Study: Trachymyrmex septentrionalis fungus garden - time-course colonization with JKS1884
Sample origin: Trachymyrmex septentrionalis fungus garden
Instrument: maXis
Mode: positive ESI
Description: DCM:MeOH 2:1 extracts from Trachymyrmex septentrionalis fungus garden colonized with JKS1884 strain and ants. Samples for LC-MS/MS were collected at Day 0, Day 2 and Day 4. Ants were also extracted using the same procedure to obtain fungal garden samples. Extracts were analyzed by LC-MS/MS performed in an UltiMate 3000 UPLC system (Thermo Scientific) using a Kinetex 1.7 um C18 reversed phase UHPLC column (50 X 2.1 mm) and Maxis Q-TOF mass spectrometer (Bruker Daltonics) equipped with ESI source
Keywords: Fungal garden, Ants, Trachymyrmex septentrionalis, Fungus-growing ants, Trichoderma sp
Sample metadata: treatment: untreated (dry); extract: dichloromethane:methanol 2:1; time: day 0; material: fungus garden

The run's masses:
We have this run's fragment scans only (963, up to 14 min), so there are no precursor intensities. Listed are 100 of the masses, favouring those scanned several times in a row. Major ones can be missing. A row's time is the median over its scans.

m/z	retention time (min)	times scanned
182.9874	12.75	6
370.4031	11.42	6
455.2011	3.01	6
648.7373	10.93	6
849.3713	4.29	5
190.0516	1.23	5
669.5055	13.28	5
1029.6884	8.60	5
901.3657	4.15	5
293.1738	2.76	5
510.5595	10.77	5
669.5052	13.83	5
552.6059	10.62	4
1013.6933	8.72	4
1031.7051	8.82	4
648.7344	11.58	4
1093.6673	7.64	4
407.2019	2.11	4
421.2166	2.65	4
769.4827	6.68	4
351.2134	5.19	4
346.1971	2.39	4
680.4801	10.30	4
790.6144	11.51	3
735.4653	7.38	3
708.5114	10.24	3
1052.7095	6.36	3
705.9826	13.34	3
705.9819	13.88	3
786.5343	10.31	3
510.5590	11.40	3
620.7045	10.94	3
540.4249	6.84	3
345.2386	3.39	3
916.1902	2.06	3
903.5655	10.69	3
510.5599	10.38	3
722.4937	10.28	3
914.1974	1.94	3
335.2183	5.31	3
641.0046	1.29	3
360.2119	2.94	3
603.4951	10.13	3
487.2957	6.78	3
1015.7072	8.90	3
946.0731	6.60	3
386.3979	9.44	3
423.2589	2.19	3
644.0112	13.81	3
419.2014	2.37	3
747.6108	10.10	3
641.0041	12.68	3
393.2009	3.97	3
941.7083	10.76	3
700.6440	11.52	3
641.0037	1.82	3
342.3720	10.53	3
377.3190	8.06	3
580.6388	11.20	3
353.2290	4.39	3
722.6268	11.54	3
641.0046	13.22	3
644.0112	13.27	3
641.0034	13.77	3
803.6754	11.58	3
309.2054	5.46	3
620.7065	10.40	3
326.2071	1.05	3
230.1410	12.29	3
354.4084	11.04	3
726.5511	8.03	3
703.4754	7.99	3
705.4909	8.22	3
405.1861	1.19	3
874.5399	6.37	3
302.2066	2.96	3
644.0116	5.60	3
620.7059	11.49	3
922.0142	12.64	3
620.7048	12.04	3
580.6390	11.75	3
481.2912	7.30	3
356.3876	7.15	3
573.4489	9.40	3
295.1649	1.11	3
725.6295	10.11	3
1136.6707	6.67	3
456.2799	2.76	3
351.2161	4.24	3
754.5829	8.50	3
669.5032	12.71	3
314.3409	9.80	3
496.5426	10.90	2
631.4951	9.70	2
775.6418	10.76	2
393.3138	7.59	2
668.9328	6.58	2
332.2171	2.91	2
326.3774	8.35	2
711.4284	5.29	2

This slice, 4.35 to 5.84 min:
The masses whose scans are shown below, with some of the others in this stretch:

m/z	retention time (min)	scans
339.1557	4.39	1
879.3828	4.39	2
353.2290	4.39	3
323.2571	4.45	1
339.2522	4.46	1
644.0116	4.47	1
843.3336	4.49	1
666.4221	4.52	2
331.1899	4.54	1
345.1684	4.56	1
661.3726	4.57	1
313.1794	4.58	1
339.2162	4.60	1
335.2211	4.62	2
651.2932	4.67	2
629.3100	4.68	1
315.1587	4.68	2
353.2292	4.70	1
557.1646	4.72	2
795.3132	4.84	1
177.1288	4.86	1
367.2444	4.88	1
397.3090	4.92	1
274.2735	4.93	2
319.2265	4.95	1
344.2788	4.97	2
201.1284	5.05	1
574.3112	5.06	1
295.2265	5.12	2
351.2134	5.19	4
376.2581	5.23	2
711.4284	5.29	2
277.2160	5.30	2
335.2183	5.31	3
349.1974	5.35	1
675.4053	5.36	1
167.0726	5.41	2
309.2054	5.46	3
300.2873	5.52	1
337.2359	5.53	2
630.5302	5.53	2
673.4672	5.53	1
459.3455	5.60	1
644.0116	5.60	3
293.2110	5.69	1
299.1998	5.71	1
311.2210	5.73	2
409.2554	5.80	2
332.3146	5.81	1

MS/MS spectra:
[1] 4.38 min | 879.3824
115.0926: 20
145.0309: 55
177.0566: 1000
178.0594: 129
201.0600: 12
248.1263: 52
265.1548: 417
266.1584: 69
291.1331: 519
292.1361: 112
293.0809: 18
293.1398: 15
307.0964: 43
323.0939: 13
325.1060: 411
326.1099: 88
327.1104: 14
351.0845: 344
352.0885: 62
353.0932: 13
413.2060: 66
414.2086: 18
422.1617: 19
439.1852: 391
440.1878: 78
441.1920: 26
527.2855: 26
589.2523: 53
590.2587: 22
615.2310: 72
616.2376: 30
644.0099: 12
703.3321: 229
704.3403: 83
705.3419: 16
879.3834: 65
C48H55N4O12+; most likely C48H54N4O12 as [M+H]+. No structure assigned.
Annotated peaks:
879.3834 = C48H55N4O12+ (precursor)
589.2523 = C28H37N4O10+
325.1060 = C14H17N2O7+
265.1548 = C14H21N2O3+
248.1263 = C9H18N3O5+
177.0566 = C10H9O3+
Structure candidates for C48H54N4O12 [M+H]+, most likely first:
COc1cc(C=CC(=O)NCCCCNC(=O)C=Cc2cc(OC)c3c(c2)C(C(=O)NCCCCNC(=O)C=Cc2ccc(O)c(OC)c2)C(c2ccc(O)c(OC)c2)O3)ccc1O (in silico) (0.12)
other (0.88)

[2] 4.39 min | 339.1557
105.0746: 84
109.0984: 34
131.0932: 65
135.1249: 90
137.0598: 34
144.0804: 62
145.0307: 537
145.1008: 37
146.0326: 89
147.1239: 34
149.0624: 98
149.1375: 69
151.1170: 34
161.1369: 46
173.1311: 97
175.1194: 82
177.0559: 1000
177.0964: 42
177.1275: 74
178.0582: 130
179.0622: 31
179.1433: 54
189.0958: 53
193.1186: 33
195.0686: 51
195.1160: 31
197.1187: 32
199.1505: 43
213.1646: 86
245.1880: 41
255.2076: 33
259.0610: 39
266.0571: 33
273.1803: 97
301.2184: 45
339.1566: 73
C19H24NaO4+; most likely C19H24O4 as [M+Na]+. No structure assigned. This ion alone may not settle the call.
Annotated peaks:
339.1566 = C19H24NaO4+ (precursor)
213.1646 = C16H21+
199.1505 = C15H19+
179.1433 = C12H19O+
177.1275 = C12H17O+
177.0559 = C10H9O3+

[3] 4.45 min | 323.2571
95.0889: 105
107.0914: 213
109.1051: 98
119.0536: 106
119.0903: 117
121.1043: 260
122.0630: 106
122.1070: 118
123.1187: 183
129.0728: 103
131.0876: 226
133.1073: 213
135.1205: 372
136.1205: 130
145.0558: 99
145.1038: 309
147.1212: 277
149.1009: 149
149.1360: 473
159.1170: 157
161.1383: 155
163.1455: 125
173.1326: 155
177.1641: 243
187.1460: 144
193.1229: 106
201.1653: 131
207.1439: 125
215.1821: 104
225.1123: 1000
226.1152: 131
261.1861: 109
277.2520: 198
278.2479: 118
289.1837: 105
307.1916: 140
The ion is C20H35O3+. Much of the strong signal is not assigned to this ion.

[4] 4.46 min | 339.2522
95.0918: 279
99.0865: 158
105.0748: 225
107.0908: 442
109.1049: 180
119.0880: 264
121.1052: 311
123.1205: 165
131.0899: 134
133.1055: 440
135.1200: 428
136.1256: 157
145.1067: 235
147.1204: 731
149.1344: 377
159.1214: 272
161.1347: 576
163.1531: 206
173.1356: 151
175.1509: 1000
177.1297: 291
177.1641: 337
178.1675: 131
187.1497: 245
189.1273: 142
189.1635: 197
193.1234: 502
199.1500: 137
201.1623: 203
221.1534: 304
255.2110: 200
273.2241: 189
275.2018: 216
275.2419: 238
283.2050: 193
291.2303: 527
The ion is C20H35O4+. This ion alone may not settle the call. Much of the strong signal is not assigned to this ion.

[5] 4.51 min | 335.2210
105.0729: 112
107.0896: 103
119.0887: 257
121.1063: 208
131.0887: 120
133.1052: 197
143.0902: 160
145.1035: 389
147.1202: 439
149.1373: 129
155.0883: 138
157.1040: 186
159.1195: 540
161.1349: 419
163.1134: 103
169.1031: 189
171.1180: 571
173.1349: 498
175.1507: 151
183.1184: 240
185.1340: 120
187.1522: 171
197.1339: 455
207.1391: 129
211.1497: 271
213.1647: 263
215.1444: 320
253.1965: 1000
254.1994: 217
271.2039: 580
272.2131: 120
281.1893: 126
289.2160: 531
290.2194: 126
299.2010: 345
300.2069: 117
The ion is C20H31O4+. This ion alone may not settle the call. Much of the strong signal is not assigned to this ion.

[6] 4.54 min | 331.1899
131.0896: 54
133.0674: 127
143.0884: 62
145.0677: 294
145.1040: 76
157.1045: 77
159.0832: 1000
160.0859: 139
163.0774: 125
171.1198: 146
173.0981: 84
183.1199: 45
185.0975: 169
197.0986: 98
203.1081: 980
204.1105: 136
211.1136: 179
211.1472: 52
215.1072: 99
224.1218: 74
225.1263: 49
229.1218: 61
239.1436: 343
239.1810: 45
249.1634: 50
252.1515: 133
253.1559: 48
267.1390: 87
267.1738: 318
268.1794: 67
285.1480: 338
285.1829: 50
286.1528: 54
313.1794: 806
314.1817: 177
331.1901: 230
The ion is C20H27O4+. A better scan would help confirm this.

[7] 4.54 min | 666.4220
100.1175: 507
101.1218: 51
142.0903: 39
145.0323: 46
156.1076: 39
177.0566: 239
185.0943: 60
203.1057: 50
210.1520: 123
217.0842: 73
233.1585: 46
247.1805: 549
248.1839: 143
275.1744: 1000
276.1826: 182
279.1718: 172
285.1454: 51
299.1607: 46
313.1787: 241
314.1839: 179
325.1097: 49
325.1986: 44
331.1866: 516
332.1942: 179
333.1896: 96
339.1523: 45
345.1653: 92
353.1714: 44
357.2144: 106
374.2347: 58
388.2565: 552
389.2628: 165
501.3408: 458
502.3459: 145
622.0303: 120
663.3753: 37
C37H56N5O6+; most likely C37H55N5O6 as [M+H]+. No structure assigned.
Annotated peaks:
501.3408 = C34H45O3+
388.2565 = C17H34N5O5+
357.2144 = C16H29N4O5+
353.1714 = C17H25N2O6+
345.1653 = C27H21+
339.1523 = C23H19N2O+
332.1942 = C13H26N5O5+
325.1986 = C25H25+
314.1839 = C13H24N5O4+
313.1787 = C15H25N2O5+
299.1607 = C14H23N2O5+
285.1454 = C13H21N2O5+
279.1718 = C15H23N2O3+
217.0842 = C8H13N2O5+
177.0566 = C10H9O3+

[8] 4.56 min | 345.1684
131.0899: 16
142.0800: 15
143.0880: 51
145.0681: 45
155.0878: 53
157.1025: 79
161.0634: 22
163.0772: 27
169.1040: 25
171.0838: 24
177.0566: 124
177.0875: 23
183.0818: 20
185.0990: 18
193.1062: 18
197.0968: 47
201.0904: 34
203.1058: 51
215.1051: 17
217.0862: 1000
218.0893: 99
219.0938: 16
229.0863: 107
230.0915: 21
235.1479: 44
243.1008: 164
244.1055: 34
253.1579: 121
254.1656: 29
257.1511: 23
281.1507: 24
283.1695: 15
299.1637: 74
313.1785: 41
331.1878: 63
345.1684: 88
C20H25O5+; most likely C20H24O5 as [M+H]+. No structure assigned. A better scan would help confirm this.
Annotated peaks:
345.1684 = C20H25O5+ (precursor)
299.1637 = C19H23O3+ loss of CH2O2
235.1479 = C18H19+
229.0863 = C14H13O3+
217.0862 = C13H13O3+
197.0968 = C14H13O+
177.0566 = C10H9O3+
157.1025 = C12H13+

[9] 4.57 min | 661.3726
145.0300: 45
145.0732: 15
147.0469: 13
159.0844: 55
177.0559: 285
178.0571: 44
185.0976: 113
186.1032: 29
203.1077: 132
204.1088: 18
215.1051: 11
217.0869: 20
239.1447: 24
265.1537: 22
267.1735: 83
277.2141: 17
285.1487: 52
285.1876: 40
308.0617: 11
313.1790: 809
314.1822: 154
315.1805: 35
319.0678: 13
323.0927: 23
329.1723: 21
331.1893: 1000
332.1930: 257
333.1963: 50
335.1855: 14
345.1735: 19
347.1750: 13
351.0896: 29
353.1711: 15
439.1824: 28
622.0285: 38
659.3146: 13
The ion is C40H53O8+. This ion alone may not settle the call.

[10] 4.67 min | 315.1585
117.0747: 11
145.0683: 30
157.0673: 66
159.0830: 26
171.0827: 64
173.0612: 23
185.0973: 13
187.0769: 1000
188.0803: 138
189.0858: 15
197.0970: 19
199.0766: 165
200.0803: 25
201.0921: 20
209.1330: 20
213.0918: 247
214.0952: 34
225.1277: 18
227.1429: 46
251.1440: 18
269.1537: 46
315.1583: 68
Tentatively CC(=O)c1ccc2c(c1)C(=O)CC1C(C)(C(=O)O)CCCC21C (C19H22O4, [M+H]+).
Annotated peaks:
315.1583 = C19H23O4+ (precursor)
269.1537 = C18H21O2+ loss of CH2O2
227.1429 = C16H19O+ loss of C3H4O3
213.0918 = C14H13O2+
199.0766 = C13H11O2+
187.0769 = C12H11O2+
Structure candidates for C19H22O4 [M+H]+, most likely first:
CC(=O)c1ccc2c(c1)C(=O)CC1C(C)(C(=O)O)CCCC21C (0.60)
other (0.40)

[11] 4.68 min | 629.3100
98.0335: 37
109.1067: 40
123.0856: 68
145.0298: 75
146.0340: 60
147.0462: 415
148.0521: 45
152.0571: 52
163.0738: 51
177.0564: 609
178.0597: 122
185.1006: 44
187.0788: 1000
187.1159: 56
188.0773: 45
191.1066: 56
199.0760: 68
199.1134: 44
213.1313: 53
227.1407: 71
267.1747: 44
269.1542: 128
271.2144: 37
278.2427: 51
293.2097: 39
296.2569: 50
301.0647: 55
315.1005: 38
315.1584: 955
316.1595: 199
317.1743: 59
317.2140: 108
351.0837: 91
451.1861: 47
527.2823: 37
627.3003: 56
Elutes with scan 10, and the two masses fit one molecule, C19H22O4, as [M+H]+ there and [2M+H]+ here. So this ion is probably C38H45O8+.

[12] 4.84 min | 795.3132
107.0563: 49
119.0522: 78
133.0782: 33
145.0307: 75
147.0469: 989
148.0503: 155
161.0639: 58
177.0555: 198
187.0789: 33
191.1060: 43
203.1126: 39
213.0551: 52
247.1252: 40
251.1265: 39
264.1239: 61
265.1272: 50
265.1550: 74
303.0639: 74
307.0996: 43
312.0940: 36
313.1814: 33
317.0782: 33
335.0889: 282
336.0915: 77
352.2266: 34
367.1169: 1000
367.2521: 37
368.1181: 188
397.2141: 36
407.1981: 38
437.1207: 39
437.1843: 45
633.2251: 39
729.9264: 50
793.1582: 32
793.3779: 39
Best ion formula, uncertain: C44H47N2O12+.
Annotated peaks:
437.1843 = C22H29O9+
367.1169 = C16H19N2O8+
303.0639 = C14H11N2O6+
265.1550 = C14H21N2O3+
264.1239 = C14H18NO4+
247.1252 = C17H15N2+
213.0551 = C13H9O3+
177.0555 = C10H9O3+

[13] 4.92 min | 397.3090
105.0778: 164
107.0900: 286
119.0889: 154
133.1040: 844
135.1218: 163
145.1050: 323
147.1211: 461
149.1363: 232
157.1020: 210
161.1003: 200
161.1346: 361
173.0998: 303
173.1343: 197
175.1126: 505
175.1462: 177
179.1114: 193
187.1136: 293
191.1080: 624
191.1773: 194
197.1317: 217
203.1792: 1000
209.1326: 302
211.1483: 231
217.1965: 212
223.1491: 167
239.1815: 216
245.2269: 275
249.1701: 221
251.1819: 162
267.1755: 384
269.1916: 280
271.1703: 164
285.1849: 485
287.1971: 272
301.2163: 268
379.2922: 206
The ion is C27H41O2+. A better scan would help confirm this.
Annotated peaks:
301.2163 = C20H29O2+ loss of C7H12
285.1849 = C19H25O2+
271.1703 = C18H23O2+
269.1916 = C19H25O+
267.1755 = C19H23O+
251.1819 = C19H23+
245.2269 = C18H29+
239.1815 = C18H23+
223.1491 = C17H19+
217.1965 = C16H25+
211.1483 = C16H19+
209.1326 = C16H17+
203.1792 = C15H23+
191.1080 = C12H15O2+
187.1136 = C13H15O+
175.1126 = C12H15O+
173.1343 = C13H17+
157.1020 = C12H13+

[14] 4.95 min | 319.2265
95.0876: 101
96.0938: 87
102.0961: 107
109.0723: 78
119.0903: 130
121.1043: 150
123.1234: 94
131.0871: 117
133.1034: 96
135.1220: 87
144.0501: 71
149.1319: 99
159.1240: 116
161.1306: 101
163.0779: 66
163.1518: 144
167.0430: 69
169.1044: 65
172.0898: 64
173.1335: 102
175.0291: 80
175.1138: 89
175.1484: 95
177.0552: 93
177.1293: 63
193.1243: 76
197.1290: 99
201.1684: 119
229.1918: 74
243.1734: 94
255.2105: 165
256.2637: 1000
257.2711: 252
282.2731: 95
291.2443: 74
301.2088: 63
C20H31O3+; most likely C20H30O3 as [M+H]+. No structure assigned. Much of the strong signal is not assigned to this ion.

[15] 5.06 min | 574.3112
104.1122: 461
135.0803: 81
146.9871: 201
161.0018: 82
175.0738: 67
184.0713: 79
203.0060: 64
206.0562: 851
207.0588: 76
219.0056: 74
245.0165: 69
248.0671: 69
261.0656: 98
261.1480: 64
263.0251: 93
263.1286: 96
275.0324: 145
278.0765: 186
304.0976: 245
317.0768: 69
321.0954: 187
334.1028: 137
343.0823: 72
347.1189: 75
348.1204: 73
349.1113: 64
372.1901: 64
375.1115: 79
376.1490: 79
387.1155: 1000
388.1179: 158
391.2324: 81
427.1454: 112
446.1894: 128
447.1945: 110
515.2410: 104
Best ion formula, uncertain: C26H50NNaO9P+.

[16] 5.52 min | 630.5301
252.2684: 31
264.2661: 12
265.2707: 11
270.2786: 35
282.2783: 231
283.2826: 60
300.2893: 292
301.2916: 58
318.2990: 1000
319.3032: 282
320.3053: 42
Best ion formula, uncertain: C36H72NO7+.

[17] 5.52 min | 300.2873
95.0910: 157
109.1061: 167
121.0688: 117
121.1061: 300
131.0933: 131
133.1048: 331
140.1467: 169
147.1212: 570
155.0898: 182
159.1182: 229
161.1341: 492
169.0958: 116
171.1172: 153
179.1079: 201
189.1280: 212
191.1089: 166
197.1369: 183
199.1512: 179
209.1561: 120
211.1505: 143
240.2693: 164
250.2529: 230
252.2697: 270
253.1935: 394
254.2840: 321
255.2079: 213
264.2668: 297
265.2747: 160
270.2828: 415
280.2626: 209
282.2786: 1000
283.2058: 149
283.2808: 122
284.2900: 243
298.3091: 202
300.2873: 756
Mass differences fit H2O to 282.2786, 2 H2O to 264.2668, CH2O2 to 254.2840, C2H4O2 to 240.2693. Formula: undetermined. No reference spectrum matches.

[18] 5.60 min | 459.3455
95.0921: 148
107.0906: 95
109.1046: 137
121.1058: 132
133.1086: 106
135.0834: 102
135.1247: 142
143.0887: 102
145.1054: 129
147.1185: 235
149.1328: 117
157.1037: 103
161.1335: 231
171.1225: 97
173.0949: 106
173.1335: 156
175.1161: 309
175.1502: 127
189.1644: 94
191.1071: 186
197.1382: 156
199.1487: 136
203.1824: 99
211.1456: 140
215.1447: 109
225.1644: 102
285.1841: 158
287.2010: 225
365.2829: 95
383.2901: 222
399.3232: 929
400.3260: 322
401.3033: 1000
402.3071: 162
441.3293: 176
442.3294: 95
Best ion formula, uncertain: C29H47O4+. A better scan would help confirm this.

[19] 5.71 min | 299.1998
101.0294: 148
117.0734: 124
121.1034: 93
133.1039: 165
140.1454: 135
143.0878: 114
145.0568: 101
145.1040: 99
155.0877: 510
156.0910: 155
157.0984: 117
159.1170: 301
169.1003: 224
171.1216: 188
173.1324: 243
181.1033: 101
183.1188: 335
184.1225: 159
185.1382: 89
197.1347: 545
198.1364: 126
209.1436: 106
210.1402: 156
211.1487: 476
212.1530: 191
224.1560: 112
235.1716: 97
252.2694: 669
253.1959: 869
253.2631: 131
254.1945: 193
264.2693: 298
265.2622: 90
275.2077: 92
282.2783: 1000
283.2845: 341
The ion is C20H27O2+. Much of the strong signal is not assigned to this ion.

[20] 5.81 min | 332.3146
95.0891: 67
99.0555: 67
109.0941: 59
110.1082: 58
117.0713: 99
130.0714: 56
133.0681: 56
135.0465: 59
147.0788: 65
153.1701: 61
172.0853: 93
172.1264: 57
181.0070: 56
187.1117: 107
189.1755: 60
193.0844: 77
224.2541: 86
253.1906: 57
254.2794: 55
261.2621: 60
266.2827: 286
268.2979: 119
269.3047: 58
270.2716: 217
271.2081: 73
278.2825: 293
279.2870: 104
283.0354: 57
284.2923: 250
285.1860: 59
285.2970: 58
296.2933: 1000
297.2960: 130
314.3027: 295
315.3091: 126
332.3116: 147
The ion is C19H42NO3+.

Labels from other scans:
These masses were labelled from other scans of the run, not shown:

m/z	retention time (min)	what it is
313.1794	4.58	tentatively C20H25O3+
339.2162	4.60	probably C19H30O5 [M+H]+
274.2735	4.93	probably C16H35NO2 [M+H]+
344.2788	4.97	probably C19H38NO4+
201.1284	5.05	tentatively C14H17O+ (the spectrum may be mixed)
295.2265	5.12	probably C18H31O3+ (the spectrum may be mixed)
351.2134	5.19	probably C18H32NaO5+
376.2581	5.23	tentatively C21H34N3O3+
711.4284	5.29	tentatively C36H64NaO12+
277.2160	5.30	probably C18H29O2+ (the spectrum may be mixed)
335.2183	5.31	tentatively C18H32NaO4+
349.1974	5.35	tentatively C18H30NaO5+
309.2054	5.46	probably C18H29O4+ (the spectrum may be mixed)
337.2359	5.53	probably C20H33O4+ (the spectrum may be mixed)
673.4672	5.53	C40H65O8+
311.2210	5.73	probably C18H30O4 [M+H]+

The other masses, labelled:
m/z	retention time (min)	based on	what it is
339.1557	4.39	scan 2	probably C19H24O4 [M+Na]+
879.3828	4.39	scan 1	probably C48H54N4O12 [M+H]+
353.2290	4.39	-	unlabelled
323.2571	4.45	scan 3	probably C20H35O3+ (the spectrum may be mixed)
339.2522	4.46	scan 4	probably C20H35O4+ (the spectrum may be mixed)
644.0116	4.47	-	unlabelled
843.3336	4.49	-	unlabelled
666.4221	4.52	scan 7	probably C37H55N5O6 [M+H]+
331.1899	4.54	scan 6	probably C20H27O4+
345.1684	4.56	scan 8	probably C20H24O5 [M+H]+
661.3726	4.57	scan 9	probably C40H53O8+
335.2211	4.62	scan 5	probably C20H31O4+ (the spectrum may be mixed)
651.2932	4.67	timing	probably [2M+Na]+ of the molecule that gives 315.1587 (tentatively CC(=O)c1ccc2c(c1)C(=O)CC1C(C)(C(=O)O)CCCC21C)
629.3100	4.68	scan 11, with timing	probably [2M+H]+ of the molecule that gives 315.1587 (tentatively CC(=O)c1ccc2c(c1)C(=O)CC1C(C)(C(=O)O)CCCC21C)
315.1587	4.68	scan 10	tentatively CC(=O)c1ccc2c(c1)C(=O)CC1C(C)(C(=O)O)CCCC21C, C19H22O4 [M+H]+
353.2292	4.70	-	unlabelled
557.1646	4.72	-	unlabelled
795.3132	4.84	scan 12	tentatively C44H47N2O12+
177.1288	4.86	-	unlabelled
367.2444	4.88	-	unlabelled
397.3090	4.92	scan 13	probably C27H41O2+
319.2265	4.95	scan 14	probably C20H30O3 [M+H]+ (the spectrum may be mixed)
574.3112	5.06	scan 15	tentatively C26H50NNaO9P+
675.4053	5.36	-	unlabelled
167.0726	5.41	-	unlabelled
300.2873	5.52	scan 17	unlabelled
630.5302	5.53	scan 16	tentatively C36H72NO7+
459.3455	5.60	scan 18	tentatively C29H47O4+
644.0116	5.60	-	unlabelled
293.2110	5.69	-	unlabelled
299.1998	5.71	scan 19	probably C20H27O2+ (the spectrum may be mixed)
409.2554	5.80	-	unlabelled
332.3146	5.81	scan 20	probably C19H42NO3+

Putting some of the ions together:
- At 4.68 min, 3 masses probably come from one molecule, tentatively CC(=O)c1ccc2c(c1)C(=O)CC1C(C)(C(=O)O)CCCC21C (C19H22O4): 315.1587 [M+H]+, 629.3100 [2M+H]+ and 651.2932 [2M+Na]+.